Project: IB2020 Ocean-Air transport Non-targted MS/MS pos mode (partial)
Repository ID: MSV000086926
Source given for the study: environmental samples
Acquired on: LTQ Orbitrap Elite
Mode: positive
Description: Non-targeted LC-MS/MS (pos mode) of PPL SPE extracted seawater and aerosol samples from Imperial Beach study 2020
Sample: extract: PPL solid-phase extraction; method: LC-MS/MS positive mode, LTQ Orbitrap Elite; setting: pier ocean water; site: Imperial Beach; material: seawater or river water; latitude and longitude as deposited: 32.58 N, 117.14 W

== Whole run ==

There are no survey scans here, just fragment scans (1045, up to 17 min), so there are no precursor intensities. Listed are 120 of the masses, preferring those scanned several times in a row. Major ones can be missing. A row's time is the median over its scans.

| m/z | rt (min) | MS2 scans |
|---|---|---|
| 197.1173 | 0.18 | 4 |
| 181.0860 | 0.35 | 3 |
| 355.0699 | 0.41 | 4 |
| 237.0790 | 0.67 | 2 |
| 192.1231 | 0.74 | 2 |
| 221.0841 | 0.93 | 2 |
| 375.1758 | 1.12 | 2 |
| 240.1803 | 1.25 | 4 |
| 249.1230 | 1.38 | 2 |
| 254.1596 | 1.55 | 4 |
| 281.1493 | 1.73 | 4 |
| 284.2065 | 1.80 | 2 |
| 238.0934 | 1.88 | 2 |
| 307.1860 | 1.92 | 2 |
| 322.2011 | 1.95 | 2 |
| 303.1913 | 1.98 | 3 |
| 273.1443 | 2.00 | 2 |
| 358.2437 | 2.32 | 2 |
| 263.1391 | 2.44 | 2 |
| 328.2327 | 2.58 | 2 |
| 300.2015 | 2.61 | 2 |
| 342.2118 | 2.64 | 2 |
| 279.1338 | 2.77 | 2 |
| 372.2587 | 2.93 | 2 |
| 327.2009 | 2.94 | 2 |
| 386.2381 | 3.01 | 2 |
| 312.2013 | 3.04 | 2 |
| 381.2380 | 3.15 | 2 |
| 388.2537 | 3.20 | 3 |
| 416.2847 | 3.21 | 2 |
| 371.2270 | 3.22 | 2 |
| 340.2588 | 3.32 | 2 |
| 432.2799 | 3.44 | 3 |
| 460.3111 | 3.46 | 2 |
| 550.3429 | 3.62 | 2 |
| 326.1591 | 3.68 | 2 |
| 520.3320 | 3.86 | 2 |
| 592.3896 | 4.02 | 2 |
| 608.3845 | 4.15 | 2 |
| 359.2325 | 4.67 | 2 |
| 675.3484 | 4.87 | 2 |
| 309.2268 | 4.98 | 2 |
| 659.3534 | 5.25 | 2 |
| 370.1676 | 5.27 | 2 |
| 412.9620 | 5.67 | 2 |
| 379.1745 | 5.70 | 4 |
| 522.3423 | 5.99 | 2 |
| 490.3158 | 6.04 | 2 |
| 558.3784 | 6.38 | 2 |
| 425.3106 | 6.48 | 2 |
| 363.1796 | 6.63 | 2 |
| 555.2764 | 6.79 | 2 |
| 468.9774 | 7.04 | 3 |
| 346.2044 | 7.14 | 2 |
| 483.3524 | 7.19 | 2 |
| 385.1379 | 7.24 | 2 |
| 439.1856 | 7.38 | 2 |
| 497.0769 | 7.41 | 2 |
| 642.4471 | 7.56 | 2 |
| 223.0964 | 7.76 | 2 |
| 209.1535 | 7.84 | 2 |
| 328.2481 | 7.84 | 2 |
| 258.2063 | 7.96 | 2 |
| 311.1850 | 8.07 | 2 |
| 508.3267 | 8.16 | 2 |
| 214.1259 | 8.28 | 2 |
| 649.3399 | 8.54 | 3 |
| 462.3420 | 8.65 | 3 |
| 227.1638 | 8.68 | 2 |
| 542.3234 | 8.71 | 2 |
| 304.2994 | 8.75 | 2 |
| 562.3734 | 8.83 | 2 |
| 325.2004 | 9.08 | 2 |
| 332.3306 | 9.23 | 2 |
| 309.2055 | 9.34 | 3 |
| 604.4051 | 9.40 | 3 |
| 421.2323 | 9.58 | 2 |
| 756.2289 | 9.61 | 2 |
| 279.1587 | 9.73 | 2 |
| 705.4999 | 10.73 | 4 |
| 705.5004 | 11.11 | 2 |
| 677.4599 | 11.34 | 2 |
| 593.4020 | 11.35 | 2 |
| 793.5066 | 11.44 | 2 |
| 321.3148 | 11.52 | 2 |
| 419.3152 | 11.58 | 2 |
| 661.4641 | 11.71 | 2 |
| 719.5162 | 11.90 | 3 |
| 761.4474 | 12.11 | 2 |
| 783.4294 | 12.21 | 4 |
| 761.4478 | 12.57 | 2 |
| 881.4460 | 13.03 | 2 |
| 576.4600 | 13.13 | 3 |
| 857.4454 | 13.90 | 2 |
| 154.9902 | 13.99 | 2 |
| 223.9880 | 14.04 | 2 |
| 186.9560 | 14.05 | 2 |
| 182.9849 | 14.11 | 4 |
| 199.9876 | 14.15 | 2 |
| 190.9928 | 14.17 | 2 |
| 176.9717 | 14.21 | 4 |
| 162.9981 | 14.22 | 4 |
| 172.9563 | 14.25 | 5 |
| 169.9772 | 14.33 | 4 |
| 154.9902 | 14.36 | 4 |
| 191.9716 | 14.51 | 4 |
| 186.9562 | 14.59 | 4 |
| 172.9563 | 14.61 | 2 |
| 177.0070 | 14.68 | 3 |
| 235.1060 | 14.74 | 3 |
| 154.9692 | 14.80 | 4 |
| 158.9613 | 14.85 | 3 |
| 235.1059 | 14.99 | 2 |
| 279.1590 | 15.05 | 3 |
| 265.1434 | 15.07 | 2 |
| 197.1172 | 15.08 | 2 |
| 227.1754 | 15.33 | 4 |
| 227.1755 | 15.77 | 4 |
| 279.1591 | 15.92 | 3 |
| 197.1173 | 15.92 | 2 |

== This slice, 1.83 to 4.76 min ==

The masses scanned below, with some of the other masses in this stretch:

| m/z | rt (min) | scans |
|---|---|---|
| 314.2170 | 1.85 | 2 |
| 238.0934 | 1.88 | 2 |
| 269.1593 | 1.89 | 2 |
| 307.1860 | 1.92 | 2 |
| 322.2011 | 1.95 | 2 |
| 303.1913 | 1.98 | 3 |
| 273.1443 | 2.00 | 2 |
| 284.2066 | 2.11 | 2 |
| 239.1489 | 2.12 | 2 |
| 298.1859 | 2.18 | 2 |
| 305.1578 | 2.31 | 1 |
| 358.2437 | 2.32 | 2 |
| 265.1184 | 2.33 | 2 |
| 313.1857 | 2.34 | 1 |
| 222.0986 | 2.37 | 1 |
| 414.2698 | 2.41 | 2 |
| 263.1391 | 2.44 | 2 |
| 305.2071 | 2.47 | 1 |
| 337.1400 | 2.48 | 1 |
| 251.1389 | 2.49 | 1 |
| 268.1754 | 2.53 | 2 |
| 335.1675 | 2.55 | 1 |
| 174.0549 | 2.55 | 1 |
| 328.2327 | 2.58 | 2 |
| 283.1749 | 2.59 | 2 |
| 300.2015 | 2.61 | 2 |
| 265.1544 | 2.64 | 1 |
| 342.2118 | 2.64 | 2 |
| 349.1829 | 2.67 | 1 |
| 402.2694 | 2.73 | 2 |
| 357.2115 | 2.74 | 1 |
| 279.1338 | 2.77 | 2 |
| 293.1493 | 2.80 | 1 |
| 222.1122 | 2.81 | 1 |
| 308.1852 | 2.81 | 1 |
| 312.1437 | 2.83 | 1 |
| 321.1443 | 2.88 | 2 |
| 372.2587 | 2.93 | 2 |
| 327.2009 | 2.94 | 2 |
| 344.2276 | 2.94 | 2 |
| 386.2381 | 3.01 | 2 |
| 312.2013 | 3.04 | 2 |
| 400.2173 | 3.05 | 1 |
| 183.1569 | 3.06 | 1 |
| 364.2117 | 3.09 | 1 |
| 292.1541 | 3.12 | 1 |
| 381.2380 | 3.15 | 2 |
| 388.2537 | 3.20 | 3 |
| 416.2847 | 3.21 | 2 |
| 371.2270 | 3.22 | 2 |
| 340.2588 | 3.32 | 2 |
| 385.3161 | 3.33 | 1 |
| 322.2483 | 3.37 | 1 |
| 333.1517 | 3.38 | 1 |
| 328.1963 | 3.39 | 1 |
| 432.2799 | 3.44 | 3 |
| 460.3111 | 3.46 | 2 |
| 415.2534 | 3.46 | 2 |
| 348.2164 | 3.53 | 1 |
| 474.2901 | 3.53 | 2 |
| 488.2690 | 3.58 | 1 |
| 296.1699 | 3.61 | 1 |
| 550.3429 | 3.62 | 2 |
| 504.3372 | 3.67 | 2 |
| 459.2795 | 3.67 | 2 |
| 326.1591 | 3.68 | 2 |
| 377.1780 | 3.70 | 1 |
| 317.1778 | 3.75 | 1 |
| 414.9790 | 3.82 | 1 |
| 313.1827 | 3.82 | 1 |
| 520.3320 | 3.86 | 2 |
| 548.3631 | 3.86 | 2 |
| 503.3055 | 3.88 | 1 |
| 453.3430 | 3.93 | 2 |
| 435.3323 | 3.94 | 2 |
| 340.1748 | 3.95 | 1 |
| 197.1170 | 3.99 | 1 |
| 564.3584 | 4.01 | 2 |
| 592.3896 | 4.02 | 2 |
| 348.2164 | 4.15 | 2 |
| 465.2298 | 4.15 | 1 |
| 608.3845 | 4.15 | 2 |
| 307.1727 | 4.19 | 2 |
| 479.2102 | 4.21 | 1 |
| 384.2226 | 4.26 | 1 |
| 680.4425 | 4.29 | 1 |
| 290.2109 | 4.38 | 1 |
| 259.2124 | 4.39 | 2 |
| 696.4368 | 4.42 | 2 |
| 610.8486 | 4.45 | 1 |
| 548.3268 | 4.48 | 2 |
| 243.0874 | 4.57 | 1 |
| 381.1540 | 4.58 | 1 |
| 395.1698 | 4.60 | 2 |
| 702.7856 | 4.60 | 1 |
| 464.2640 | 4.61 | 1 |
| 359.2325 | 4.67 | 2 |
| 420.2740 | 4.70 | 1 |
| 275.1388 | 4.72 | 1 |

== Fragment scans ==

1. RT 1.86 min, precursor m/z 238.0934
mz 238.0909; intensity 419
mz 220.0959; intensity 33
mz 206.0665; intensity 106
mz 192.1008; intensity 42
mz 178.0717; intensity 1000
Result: Ion formula probably C9H12N5O3+.
Peaks: m/z 178.0717 C7H8N5O+; m/z 206.0665 C8H8N5O2+; m/z 238.0909 precursor
Possible structures for C9H11N5O3 [M+H]+ (probability): COC(=O)C(C)Nc1nc2nc[nH]c2c(=O)[nH]1 (in silico) 0.14; not listed 0.86

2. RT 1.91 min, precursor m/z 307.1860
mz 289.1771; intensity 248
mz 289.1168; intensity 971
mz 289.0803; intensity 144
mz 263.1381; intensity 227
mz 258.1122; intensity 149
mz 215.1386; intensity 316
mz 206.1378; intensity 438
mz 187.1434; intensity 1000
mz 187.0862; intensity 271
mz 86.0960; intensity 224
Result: Ion C13H27N2O6+, likely [M+H]+ of C13H26N2O6; structure open.

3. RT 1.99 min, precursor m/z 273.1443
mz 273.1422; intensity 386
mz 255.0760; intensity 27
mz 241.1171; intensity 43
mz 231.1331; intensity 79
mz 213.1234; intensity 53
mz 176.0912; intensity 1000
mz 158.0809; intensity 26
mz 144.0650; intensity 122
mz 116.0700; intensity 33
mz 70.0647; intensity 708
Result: Ion C12H21N2O5+, likely [M+H]+ of C12H20N2O5; structure open.
Peaks: m/z 70.0647 C4H8N+; m/z 144.0650 C6H10NO3+; m/z 176.0912 C7H14NO4+; m/z 231.1331 C10H19N2O4+; m/z 241.1171 C11H17N2O4+; m/z 273.1422 precursor
Possible structures for C12H20N2O5 [M+H]+ (probability): COC(=O)CCC(NC(=O)C1CCCN1)C(=O)OC (in silico) 0.19; 2-[[(2S)-pyrrolidine-2-carbonyl]amino]heptanedioic acid, O=C(O)CCCCC(NC(=O)C1CCCN1)C(=O)O 0.04; not listed 0.77

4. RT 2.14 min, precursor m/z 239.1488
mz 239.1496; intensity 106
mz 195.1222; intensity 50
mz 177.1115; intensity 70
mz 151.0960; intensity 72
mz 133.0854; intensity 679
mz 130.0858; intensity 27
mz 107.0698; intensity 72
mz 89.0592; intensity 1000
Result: Ion formula C10H23O6+; adduct and structure open. Possibly formed in the source.
Peaks: m/z 89.0592 C4H9O2+; m/z 107.0698 C4H11O3+; m/z 133.0854 C6H13O3+; m/z 151.0960 C6H15O4+; m/z 177.1115 C8H17O4+; m/z 195.1222 C8H19O5+; m/z 239.1496 precursor

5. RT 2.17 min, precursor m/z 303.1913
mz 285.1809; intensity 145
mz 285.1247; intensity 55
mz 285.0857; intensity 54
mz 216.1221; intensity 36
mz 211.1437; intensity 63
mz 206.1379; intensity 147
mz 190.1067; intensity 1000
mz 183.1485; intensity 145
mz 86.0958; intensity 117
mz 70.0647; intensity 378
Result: Ion C14H27N2O5+, likely [M+H]+ of C14H26N2O5; structure open.
Peaks: m/z 70.0647 C4H8N+; m/z 86.0958 C5H12N+; m/z 183.1485 C10H19N2O+; m/z 190.1067 C8H16NO4+; m/z 206.1379 C9H20NO4+; m/z 211.1437 C11H19N2O2+

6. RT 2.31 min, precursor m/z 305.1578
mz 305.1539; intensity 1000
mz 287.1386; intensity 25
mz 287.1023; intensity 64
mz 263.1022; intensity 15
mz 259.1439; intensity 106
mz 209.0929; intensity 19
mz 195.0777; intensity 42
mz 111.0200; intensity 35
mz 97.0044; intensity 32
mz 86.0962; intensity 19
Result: By mass alone: 86.0962 C5H12N+. Formula: undetermined. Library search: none.

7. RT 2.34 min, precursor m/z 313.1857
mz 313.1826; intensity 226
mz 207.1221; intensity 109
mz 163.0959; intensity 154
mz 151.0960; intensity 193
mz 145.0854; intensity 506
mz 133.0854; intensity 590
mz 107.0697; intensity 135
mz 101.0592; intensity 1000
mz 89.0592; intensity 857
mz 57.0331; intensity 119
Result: Ion C13H29O8+, likely [M+H]+ of C13H28O8; structure open. Class: Glycerolipids.
Peaks: m/z 57.0331 C3H5O+; m/z 89.0592 C4H9O2+; m/z 101.0592 C5H9O2+; m/z 107.0697 C4H11O3+; m/z 133.0854 C6H13O3+; m/z 145.0854 C7H13O3+; m/z 151.0960 C6H15O4+; m/z 163.0959 C7H15O4+; m/z 207.1221 C9H19O5+; m/z 313.1826 precursor
Possible structures for C13H28O8 [M+H]+ (probability): OCCOCCOCCOCC(O)COCCOCCO (in silico) 0.13; OCCOCCOCCOCC(CO)OCCOCCO 0.08; OCCOCCOCC(COCCO)OCCOCCO 0.04; pentaerythritol ethoxylate (3/4 EO/OH), OCCOCC(COCCO)(COCCO)COCCO 0.03; not listed 0.72

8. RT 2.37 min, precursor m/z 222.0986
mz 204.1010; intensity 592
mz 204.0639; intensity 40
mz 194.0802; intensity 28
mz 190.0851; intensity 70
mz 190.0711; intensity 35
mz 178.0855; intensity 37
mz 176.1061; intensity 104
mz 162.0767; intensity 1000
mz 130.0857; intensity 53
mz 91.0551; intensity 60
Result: Neutral losses: C2H4O2 to 162.0767. By mass alone: 162.0767 C7H8N5+, 130.0857 C6H12NO2+. Formula: undetermined. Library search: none.

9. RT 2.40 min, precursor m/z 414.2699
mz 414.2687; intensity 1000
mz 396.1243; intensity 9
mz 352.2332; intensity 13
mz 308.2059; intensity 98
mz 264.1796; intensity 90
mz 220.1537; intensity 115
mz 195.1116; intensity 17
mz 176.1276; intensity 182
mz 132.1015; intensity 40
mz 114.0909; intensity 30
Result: Ion C18H40NO9+, likely [M+H]+ of C18H39NO9; structure open.
Peaks: m/z 114.0909 C6H12NO+; m/z 132.1015 C6H14NO2+; m/z 176.1276 C8H18NO3+; m/z 220.1537 C10H22NO4+; m/z 264.1796 C12H26NO5+; m/z 308.2059 C14H30NO6+; m/z 414.2687 precursor
Possible structures for C18H39NO9 [M+H]+ (probability): OCCOCCOCCNCCOCCOCCOCCOCCOCCO 0.19; OCCOCCOCCN(CCOCCOCCO)CCOCCOCCO 0.11; OCCOCCOCCOCCOCCN(CCOCCO)CCOCCO (in silico) 0.03; not listed 0.67

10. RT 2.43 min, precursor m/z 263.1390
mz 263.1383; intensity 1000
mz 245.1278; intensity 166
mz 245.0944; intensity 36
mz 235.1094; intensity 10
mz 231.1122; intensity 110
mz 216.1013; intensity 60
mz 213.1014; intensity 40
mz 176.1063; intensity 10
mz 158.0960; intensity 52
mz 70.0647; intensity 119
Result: Ion formula C14H19N2O3+; adduct and structure open.
Peaks: m/z 70.0647 C4H8N+; m/z 158.0960 C11H12N+; m/z 176.1063 C11H14NO+; m/z 213.1014 C13H13N2O+; m/z 216.1013 C13H14NO2+; m/z 231.1122 C13H15N2O2+; m/z 245.1278 C14H17N2O2+; m/z 263.1383 precursor

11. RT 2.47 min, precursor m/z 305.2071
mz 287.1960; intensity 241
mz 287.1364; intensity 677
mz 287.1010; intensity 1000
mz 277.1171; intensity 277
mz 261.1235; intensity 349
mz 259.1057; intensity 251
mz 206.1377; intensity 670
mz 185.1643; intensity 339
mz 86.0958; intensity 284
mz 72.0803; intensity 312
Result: Ion formula C14H29N2O5+; adduct and structure open. This scan alone may not settle the call.

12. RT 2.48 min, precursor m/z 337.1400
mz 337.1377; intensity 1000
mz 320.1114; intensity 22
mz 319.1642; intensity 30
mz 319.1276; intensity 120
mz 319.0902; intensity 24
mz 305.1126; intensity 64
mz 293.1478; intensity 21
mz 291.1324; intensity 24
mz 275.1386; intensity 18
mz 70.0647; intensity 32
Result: Ion formula C16H21N2O6+; adduct and structure open.
Peaks: m/z 70.0647 C4H8N+; m/z 275.1386 C15H19N2O3+; m/z 291.1324 C15H19N2O4+; m/z 293.1478 C15H21N2O4+; m/z 305.1126 C15H17N2O5+; m/z 319.1276 C16H19N2O5+; m/z 320.1114 C16H18NO6+; m/z 337.1377 precursor

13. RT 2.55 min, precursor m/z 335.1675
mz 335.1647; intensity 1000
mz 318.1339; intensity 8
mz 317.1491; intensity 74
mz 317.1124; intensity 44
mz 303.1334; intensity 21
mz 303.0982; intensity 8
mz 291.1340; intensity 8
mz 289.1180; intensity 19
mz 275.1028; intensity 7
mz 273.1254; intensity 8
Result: Ion formula C13H28NaO8+; adduct and structure open. This ion alone may not settle the call.

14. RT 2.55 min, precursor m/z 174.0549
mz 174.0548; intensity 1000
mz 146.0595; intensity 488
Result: Likely 2-quinolinecarboxylic acid, O=C(O)c1ccc2ccccc2n1 (C10H7NO2, [M+H]+).
Peaks: m/z 146.0595 C9H8NO+; m/z 174.0548 precursor
Possible structures for C10H7NO2 [M+H]+ (probability): 2-quinolinecarboxylic acid, O=C(O)c1ccc2ccccc2n1 0.71; not listed 0.29

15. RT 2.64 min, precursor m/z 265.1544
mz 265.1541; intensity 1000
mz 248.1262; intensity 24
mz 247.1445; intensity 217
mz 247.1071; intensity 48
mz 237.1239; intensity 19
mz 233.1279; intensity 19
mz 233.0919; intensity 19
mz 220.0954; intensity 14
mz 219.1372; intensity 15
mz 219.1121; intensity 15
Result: Ion formula C14H21N2O3+; adduct and structure open.

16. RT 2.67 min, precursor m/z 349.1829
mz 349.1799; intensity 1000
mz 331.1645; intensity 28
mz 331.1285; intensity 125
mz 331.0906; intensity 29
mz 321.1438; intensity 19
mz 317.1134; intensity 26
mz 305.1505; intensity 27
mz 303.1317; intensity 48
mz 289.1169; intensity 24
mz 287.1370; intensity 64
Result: Ion formula probably C14H30NaO8+. This ion alone may not settle the call.

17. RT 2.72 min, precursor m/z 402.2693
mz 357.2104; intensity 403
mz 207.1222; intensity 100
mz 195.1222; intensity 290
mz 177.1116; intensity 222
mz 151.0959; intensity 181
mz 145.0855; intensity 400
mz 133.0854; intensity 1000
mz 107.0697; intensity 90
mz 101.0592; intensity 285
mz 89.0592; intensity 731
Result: Ion C17H40NO9+, likely [M+NH4]+ of C17H36O9; structure open.
Peaks: m/z 89.0592 C4H9O2+; m/z 101.0592 C5H9O2+; m/z 107.0697 C4H11O3+; m/z 133.0854 C6H13O3+; m/z 145.0855 C7H13O3+; m/z 151.0959 C6H15O4+; m/z 177.1116 C8H17O4+; m/z 195.1222 C8H19O5+; m/z 207.1222 C9H19O5+; m/z 357.2104 C15H33O9+

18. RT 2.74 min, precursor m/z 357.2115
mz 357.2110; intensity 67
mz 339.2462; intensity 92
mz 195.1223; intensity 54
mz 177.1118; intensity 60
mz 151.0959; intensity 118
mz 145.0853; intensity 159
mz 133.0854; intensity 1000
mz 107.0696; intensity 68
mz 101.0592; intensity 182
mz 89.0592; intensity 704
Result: Ion formula C15H33O9+; adduct and structure open.
Peaks: m/z 89.0592 C4H9O2+; m/z 101.0592 C5H9O2+; m/z 107.0696 C4H11O3+; m/z 133.0854 C6H13O3+; m/z 145.0853 C7H13O3+; m/z 151.0959 C6H15O4+; m/z 177.1118 C8H17O4+; m/z 195.1223 C8H19O5+; m/z 357.2110 precursor

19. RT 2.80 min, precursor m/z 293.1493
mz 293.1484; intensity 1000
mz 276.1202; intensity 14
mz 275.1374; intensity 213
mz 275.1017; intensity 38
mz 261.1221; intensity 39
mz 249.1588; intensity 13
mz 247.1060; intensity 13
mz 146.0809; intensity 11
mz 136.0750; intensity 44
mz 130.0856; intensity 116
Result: Ion formula probably C15H21N2O4+.
Peaks: m/z 130.0856 C6H12NO2+; m/z 136.0750 C8H10NO+; m/z 146.0809 C6H12NO3+; m/z 247.1060 C13H15N2O3+; m/z 249.1588 C14H21N2O2+; m/z 261.1221 C14H17N2O3+; m/z 275.1374 C15H19N2O3+; m/z 293.1484 precursor

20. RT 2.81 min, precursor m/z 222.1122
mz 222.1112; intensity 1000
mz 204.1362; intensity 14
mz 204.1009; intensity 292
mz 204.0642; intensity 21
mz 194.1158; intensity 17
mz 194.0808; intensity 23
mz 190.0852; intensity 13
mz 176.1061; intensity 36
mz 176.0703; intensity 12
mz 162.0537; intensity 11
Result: Ion C12H16NO3+, likely [M+H]+ of C12H15NO3; structure open.
Peaks: m/z 176.0703 C10H10NO2+; m/z 176.1061 C11H14NO+; m/z 190.0852 C11H12NO2+; m/z 194.0808 C10H12NO3+; m/z 194.1158 C11H16NO2+; m/z 204.1009 C12H14NO2+; m/z 222.1112 precursor

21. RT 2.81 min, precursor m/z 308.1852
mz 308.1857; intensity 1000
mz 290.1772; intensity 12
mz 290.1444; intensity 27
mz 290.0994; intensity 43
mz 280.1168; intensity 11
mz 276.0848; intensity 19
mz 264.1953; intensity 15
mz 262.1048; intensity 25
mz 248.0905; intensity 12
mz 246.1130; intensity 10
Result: Reads as metal adduct ion. This scan alone may not settle the call.

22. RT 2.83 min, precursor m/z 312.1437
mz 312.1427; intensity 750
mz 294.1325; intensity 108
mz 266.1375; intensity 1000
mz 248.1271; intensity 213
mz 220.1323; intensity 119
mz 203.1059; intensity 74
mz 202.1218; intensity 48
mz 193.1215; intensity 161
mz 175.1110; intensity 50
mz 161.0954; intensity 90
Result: C15H21NO6, seen as [M+H]+. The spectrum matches 3-Pyrrolidineacetic acid, 2-carboxy-4-[(1Z,3E,5R)-5-carboxy-1-methyl-1,3-hexadien-1-yl]-, (2S,3S,4S)-, C(=O)(O)CC1C(C(C)=CC=CC(C)C(=O)O)CNC1C(=O)O (MSI level 2).
Peaks: m/z 161.0954 C11H13O+; m/z 175.1110 C12H15O+; m/z 193.1215 C12H17O2+; m/z 202.1218 C13H16NO+; m/z 203.1059 C13H15O2+; m/z 220.1323 C13H18NO2+; m/z 248.1271 C14H18NO3+; m/z 266.1375 C14H20NO4+; m/z 294.1325 C15H20NO5+; m/z 312.1427 precursor

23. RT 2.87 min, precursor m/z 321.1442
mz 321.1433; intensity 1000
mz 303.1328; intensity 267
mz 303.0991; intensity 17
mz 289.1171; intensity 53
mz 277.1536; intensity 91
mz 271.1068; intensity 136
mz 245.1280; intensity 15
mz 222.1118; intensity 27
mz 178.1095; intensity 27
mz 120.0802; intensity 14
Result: Ion formula C16H21N2O5+; adduct and structure open.
Peaks: m/z 120.0802 C8H10N+; m/z 178.1095 C10H14N2O+•; m/z 222.1118 C12H16NO3+; m/z 245.1280 C14H17N2O2+; m/z 271.1068 C15H15N2O3+; m/z 277.1536 C15H21N2O3+; m/z 289.1171 C15H17N2O4+; m/z 303.1328 C16H19N2O4+; m/z 321.1433 precursor

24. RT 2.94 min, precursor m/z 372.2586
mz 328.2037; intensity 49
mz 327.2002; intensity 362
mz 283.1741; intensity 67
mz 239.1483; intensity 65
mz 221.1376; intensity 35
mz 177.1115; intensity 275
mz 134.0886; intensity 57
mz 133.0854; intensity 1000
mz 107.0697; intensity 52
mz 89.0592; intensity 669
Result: Ion C16H38NO8+, likely [M+NH4]+ of C16H34O8; structure open.
Peaks: m/z 89.0592 C4H9O2+; m/z 107.0697 C4H11O3+; m/z 133.0854 C6H13O3+; m/z 177.1115 C8H17O4+; m/z 239.1483 C10H23O6+; m/z 283.1741 C12H27O7+; m/z 327.2002 C14H31O8+

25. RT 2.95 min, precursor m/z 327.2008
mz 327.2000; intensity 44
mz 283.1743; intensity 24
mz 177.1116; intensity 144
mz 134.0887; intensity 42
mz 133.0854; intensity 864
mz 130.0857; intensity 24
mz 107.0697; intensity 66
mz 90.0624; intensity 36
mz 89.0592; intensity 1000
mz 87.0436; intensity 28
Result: Ion formula C14H31O8+; adduct and structure open.
Peaks: m/z 89.0592 C4H9O2+; m/z 107.0697 C4H11O3+; m/z 133.0854 C6H13O3+; m/z 177.1116 C8H17O4+; m/z 327.2000 precursor

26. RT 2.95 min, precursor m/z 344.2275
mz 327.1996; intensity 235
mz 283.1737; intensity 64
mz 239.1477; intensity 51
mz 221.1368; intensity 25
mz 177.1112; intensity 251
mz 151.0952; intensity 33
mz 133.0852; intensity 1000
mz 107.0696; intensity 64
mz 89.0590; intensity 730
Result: heptaethylene glycol, OCCOCCOCCOCCOCCOCCOCCO; C14H30O8, [M+NH4]+. No standard was run.
Peaks: m/z 89.0590 C4H9O2+ from *CCOCCO; m/z 107.0696 C4H11O3+ from *OCCOCCO; m/z 133.0852 C6H13O3+ from *CCOCCOCCO; m/z 177.1112 C8H17O4+ from *CCOCCOCCOCCO; m/z 239.1477 C10H23O6+ from *OCCOCCOCCOCCOCCO; m/z 283.1737 C12H27O7+ from *OCCOCCOCCOCCOCCOCCO; m/z 327.1996 C14H31O8+
Possible structures for C14H30O8 [M+NH4]+ (probability): heptaethylene glycol, OCCOCCOCCOCCOCCOCCOCCO 0.96; not listed 0.04

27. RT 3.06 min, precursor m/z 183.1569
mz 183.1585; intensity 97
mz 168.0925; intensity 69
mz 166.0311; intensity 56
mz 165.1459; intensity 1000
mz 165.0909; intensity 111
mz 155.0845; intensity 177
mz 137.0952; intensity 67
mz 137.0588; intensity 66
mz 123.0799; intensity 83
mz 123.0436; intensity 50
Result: Neutral losses: H2O to 165.1459. Formula: undetermined. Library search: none.

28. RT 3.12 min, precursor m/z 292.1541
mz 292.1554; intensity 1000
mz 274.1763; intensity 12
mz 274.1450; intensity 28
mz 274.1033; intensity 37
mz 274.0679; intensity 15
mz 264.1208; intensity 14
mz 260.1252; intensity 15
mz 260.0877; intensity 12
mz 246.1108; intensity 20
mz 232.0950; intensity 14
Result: Neutral losses: C2H4 to 264.1208, C2H6O to 246.1108. Formula: undetermined. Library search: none.

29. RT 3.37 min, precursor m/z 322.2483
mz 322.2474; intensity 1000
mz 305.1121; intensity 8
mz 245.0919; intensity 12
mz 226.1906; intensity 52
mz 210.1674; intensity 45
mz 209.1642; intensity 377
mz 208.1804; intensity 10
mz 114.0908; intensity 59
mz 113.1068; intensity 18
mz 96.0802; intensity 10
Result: Ion formula probably C18H32N3O2+.
Peaks: m/z 113.1068 C6H13N2+; m/z 114.0908 C6H12NO+; m/z 209.1642 C12H21N2O+; m/z 226.1906 C12H24N3O+; m/z 322.2474 precursor

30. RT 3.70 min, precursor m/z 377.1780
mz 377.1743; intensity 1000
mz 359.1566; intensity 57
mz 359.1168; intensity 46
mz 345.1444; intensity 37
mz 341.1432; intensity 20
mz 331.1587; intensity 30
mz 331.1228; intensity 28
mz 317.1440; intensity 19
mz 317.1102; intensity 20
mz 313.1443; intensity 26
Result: Reads as metal adduct ion.

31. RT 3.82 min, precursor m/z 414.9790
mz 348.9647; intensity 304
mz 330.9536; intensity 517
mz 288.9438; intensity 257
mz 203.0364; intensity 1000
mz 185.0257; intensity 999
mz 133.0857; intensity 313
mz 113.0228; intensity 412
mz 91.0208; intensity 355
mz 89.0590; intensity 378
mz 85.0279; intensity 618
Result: By mass alone: 133.0857 C6H13O3+, 113.0228 C5H5O3+, 89.0590 C4H9O2+, 85.0279 C4H5O2+. Formula: undetermined. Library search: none.

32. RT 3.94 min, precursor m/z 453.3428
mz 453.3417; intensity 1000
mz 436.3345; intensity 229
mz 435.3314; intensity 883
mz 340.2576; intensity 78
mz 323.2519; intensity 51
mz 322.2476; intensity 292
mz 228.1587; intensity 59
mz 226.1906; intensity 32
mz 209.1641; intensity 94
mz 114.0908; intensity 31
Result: Tentatively O=C1CCCCCNC(=O)CCCCCNC(=O)CCCCCNC(=O)CCCCCN1 (C24H44N4O4, [M+H]+).
Peaks: m/z 209.1641 C12H21N2O+; m/z 228.1587 C12H22NO3+; m/z 322.2476 C18H32N3O2+; m/z 340.2576 C18H34N3O3+; m/z 435.3314 C24H43N4O3+; m/z 453.3417 precursor
Possible structures for C24H44N4O4 [M+H]+ (probability): O=C1CCCCCNC(=O)CCCCCNC(=O)CCCCCNC(=O)CCCCCN1 0.65; not listed 0.35

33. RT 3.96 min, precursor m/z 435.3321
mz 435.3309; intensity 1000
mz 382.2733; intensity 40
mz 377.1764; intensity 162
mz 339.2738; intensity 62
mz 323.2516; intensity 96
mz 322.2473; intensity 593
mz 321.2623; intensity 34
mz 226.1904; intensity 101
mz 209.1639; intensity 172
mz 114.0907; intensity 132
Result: Appears at about the same time as scan 32, and the two masses fit one molecule, C24H44N4O4, as [M+H]+ there and [M+H-H2O]+ here. The ion is then C24H43N4O3+.
Peaks: m/z 114.0907 C6H12NO+; m/z 209.1639 C12H21N2O+; m/z 226.1904 C12H24N3O+; m/z 321.2623 C18H33N4O+; m/z 322.2473 C18H32N3O2+; m/z 339.2738 C18H35N4O2+; m/z 435.3309 precursor

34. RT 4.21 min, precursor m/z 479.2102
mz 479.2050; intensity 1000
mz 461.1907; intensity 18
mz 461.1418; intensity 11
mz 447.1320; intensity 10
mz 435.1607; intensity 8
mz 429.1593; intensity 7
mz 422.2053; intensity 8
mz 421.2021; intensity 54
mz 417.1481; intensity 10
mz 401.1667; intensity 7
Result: Ion formula probably C19H36NaO12+. This ion alone may not settle the call.

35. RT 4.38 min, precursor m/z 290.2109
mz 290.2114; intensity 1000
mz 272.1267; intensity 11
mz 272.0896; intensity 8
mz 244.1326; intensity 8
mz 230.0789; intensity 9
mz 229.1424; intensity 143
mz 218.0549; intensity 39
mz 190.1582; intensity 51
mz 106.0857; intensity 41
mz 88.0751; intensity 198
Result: Ion formula probably C18H28NO2+.
Peaks: m/z 88.0751 C4H10NO+; m/z 106.0857 C4H12NO2+; m/z 190.1582 C13H20N+; m/z 290.2114 precursor

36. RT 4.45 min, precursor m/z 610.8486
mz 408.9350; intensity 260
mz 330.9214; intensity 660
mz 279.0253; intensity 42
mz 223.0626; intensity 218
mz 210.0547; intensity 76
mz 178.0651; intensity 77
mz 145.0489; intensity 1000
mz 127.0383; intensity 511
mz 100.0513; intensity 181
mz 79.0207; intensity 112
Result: By mass alone: 145.0489 C6H9O4+, 127.0383 C6H7O3+. Formula: undetermined. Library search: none.

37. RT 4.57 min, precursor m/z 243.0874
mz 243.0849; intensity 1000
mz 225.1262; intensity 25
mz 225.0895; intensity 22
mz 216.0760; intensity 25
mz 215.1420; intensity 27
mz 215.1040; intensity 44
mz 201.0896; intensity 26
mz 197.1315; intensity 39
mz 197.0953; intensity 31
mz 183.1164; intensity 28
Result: Neutral losses: HCN to 216.0760. Formula: undetermined. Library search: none.

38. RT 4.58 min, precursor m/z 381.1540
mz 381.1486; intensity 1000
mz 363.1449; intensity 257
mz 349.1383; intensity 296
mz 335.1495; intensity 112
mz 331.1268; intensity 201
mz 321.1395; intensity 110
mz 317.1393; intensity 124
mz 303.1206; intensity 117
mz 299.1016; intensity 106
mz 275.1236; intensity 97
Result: Formula: undetermined. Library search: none.

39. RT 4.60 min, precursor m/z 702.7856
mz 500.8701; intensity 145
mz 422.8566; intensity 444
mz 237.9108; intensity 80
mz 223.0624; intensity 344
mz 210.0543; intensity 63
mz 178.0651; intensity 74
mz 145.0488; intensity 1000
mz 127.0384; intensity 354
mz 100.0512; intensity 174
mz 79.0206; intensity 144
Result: By mass alone: 145.0488 C6H9O4+, 127.0384 C6H7O3+. Formula: undetermined. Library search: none.

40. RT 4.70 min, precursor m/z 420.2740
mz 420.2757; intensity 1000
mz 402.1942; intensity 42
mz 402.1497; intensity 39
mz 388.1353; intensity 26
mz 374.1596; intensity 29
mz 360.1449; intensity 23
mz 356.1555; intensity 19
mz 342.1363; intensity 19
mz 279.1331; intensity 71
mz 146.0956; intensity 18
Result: By mass alone: 146.0956 C10H12N+. Formula: undetermined. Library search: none.

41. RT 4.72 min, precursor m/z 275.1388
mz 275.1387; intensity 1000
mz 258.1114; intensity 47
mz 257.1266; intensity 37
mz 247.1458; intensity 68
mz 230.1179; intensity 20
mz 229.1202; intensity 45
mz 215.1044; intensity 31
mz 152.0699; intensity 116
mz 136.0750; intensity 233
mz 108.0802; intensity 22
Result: Ion formula probably C15H19N2O3+.
Peaks: m/z 108.0802 C7H10N+; m/z 136.0750 C8H10NO+; m/z 152.0699 C8H10NO2+; m/z 257.1266 C15H17N2O2+; m/z 258.1114 C15H16NO3+; m/z 275.1387 precursor

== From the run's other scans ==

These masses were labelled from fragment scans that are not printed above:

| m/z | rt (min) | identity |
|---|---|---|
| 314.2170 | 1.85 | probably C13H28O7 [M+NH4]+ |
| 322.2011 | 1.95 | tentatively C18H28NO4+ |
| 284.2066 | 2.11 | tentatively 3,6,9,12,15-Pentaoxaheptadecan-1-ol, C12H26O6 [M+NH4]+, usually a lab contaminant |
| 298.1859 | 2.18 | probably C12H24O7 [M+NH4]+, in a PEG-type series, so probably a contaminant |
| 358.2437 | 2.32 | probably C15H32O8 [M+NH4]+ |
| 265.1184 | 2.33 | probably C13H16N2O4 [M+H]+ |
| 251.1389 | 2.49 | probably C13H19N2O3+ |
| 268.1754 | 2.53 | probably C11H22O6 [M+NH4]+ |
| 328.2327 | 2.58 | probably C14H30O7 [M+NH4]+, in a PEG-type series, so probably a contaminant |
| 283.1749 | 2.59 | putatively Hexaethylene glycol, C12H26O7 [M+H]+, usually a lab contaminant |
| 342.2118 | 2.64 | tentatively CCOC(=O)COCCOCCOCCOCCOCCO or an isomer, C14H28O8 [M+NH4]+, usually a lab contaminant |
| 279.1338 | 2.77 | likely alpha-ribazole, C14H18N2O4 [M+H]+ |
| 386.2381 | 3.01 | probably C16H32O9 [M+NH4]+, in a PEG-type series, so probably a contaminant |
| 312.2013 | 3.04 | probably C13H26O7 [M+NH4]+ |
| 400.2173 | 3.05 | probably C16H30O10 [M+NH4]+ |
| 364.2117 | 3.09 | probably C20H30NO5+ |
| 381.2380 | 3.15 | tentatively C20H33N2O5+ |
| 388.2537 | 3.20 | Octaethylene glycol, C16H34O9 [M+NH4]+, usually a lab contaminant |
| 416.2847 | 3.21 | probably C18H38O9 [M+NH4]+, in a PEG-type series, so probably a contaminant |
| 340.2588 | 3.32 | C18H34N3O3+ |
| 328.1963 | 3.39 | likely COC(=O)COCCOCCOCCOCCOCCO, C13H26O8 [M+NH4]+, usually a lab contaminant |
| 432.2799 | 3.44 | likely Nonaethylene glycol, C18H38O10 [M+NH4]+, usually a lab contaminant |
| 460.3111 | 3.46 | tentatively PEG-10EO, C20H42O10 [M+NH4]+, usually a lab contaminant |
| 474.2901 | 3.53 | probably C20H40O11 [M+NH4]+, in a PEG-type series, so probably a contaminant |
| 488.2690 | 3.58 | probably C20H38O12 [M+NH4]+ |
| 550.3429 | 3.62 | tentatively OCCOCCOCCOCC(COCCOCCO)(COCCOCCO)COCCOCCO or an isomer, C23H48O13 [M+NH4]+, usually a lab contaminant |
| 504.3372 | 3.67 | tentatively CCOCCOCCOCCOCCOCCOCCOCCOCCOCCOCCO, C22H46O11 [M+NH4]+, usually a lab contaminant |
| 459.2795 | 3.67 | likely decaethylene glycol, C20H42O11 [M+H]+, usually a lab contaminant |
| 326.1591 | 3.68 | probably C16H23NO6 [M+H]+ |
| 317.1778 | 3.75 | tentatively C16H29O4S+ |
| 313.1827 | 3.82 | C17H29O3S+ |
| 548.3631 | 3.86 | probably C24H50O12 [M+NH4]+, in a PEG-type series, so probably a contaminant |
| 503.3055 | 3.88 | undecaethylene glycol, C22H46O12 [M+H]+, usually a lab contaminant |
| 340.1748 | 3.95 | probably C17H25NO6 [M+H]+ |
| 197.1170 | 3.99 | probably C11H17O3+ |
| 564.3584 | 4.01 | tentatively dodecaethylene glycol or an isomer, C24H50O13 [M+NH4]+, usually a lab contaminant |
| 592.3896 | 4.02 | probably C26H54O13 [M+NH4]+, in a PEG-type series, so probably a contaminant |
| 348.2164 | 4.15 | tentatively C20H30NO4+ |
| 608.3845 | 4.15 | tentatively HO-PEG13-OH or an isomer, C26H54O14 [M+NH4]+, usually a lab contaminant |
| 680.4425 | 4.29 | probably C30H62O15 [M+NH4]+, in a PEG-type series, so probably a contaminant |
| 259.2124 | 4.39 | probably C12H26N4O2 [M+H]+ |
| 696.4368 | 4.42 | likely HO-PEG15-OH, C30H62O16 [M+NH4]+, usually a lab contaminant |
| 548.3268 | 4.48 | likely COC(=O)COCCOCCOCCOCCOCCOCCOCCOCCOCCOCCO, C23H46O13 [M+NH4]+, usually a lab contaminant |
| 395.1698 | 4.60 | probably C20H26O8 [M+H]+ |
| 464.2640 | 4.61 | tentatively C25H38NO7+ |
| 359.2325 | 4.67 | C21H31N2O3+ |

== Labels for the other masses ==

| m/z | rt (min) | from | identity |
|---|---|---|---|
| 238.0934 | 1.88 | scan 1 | tentatively C9H12N5O3+ |
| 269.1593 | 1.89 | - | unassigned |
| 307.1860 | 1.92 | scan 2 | probably C13H26N2O6 [M+H]+ |
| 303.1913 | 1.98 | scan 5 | probably C14H26N2O5 [M+H]+ |
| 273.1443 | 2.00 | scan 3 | probably C12H20N2O5 [M+H]+ |
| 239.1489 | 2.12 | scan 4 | C10H23O6+, in a PEG-type series, so probably a contaminant |
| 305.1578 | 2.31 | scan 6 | unassigned |
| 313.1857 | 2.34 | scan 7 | probably C13H28O8 [M+H]+ |
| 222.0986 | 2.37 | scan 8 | unassigned |
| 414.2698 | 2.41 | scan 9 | probably C18H39NO9 [M+H]+ |
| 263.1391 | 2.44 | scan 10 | C14H19N2O3+ |
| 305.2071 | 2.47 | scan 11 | probably C14H29N2O5+ |
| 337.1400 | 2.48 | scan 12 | C16H21N2O6+ |
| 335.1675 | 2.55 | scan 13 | probably C13H28NaO8+ |
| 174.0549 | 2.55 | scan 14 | likely 2-quinolinecarboxylic acid, C10H7NO2 [M+H]+ |
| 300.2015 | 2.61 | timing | probably [M+NH4]+ of the molecule that gives 283.1749 (putatively Hexaethylene glycol), usually a lab contaminant |
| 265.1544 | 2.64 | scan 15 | probably C14H21N2O3+ |
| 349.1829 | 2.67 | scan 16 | tentatively C14H30NaO8+ |
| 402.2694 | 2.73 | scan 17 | probably C17H36O9 [M+NH4]+ |
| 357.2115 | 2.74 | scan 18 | C15H33O9+ |
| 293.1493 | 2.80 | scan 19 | tentatively C15H21N2O4+ |
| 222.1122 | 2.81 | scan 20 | probably C12H15NO3 [M+H]+ |
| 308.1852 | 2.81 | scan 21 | probably a metal adduct ion |
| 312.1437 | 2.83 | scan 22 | putatively 3-Pyrrolidineacetic acid, 2-carboxy-4-[(1Z,3E,5R)-5-carboxy-1-methyl-1,3-hexadien-1-yl]-, (2S,3S,4S)-, C15H21NO6 [M+H]+ |
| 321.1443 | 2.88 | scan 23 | C16H21N2O5+ |
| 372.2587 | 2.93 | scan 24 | probably C16H34O8 [M+NH4]+, in a PEG-type series, so probably a contaminant |
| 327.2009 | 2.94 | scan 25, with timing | probably [M+H]+ of the molecule that gives 344.2276 (heptaethylene glycol), usually a lab contaminant |
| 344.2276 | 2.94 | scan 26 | heptaethylene glycol, C14H30O8 [M+NH4]+, usually a lab contaminant |
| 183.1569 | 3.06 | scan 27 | unassigned |
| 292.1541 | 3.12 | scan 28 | unassigned |
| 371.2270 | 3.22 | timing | probably [M+H]+ of the molecule that gives 388.2537 (Octaethylene glycol), usually a lab contaminant |
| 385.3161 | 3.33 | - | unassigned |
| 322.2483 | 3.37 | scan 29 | tentatively C18H32N3O2+ |
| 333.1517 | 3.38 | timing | probably [M+Na]+ of the molecule that gives 328.1963 (likely COC(=O)COCCOCCOCCOCCOCCO), usually a lab contaminant |
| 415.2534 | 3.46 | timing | probably [M+H]+ of the molecule that gives 432.2799 (likely Nonaethylene glycol), usually a lab contaminant |
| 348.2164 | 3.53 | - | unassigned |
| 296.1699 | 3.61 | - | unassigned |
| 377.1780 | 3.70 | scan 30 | probably a metal adduct ion |
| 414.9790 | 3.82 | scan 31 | unassigned |
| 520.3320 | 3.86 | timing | probably [M+NH4]+ of the molecule that gives 503.3055 (undecaethylene glycol), usually a lab contaminant |
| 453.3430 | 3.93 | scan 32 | tentatively O=C1CCCCCNC(=O)CCCCCNC(=O)CCCCCNC(=O)CCCCCN1, C24H44N4O4 [M+H]+, usually a lab contaminant |
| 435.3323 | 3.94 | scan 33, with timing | probably [M+H-H2O]+ of the molecule that gives 453.3430 (tentatively O=C1CCCCCNC(=O)CCCCCNC(=O)CCCCCNC(=O)CCCCCN1), usually a lab contaminant |
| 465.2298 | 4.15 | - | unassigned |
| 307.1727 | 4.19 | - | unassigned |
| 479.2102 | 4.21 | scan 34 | tentatively C19H36NaO12+ |
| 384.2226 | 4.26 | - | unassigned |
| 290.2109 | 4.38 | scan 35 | tentatively C18H28NO2+ |
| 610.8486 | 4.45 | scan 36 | unassigned |
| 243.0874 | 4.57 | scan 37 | unassigned |
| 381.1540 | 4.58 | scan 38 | unassigned |
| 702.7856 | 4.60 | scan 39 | unassigned |
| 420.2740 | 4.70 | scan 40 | unassigned |
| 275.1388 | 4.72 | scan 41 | tentatively C15H19N2O3+ |

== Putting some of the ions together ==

- At 2.59 min, 2 masses probably come from one molecule, putatively Hexaethylene glycol (C12H26O7), usually a lab contaminant: 283.1749 [M+H]+ and 300.2015 [M+NH4]+.
- At 2.94 min, 2 masses probably come from one molecule, heptaethylene glycol (C14H30O8), usually a lab contaminant: 344.2276 [M+NH4]+ and 327.2009 [M+H]+.
- At 3.20 min, 2 masses probably come from one molecule, Octaethylene glycol (C16H34O9), usually a lab contaminant: 388.2537 [M+NH4]+ and 371.2270 [M+H]+.
- At 3.39 min, 2 masses probably come from one molecule, likely COC(=O)COCCOCCOCCOCCOCCO (C13H26O8), usually a lab contaminant: 328.1963 [M+NH4]+ and 333.1517 [M+Na]+.
- At 3.44 min, 2 masses probably come from one molecule, likely Nonaethylene glycol (C18H38O10), usually a lab contaminant: 432.2799 [M+NH4]+ and 415.2534 [M+H]+.
- At 3.88 min, 2 masses probably come from one molecule, undecaethylene glycol (C22H46O12), usually a lab contaminant: 503.3055 [M+H]+ and 520.3320 [M+NH4]+.
- At 3.93 min, 2 masses probably come from one molecule, tentatively O=C1CCCCCNC(=O)CCCCCNC(=O)CCCCCNC(=O)CCCCCN1 (C24H44N4O4), usually a lab contaminant: 453.3430 [M+H]+ and 435.3323 [M+H-H2O]+.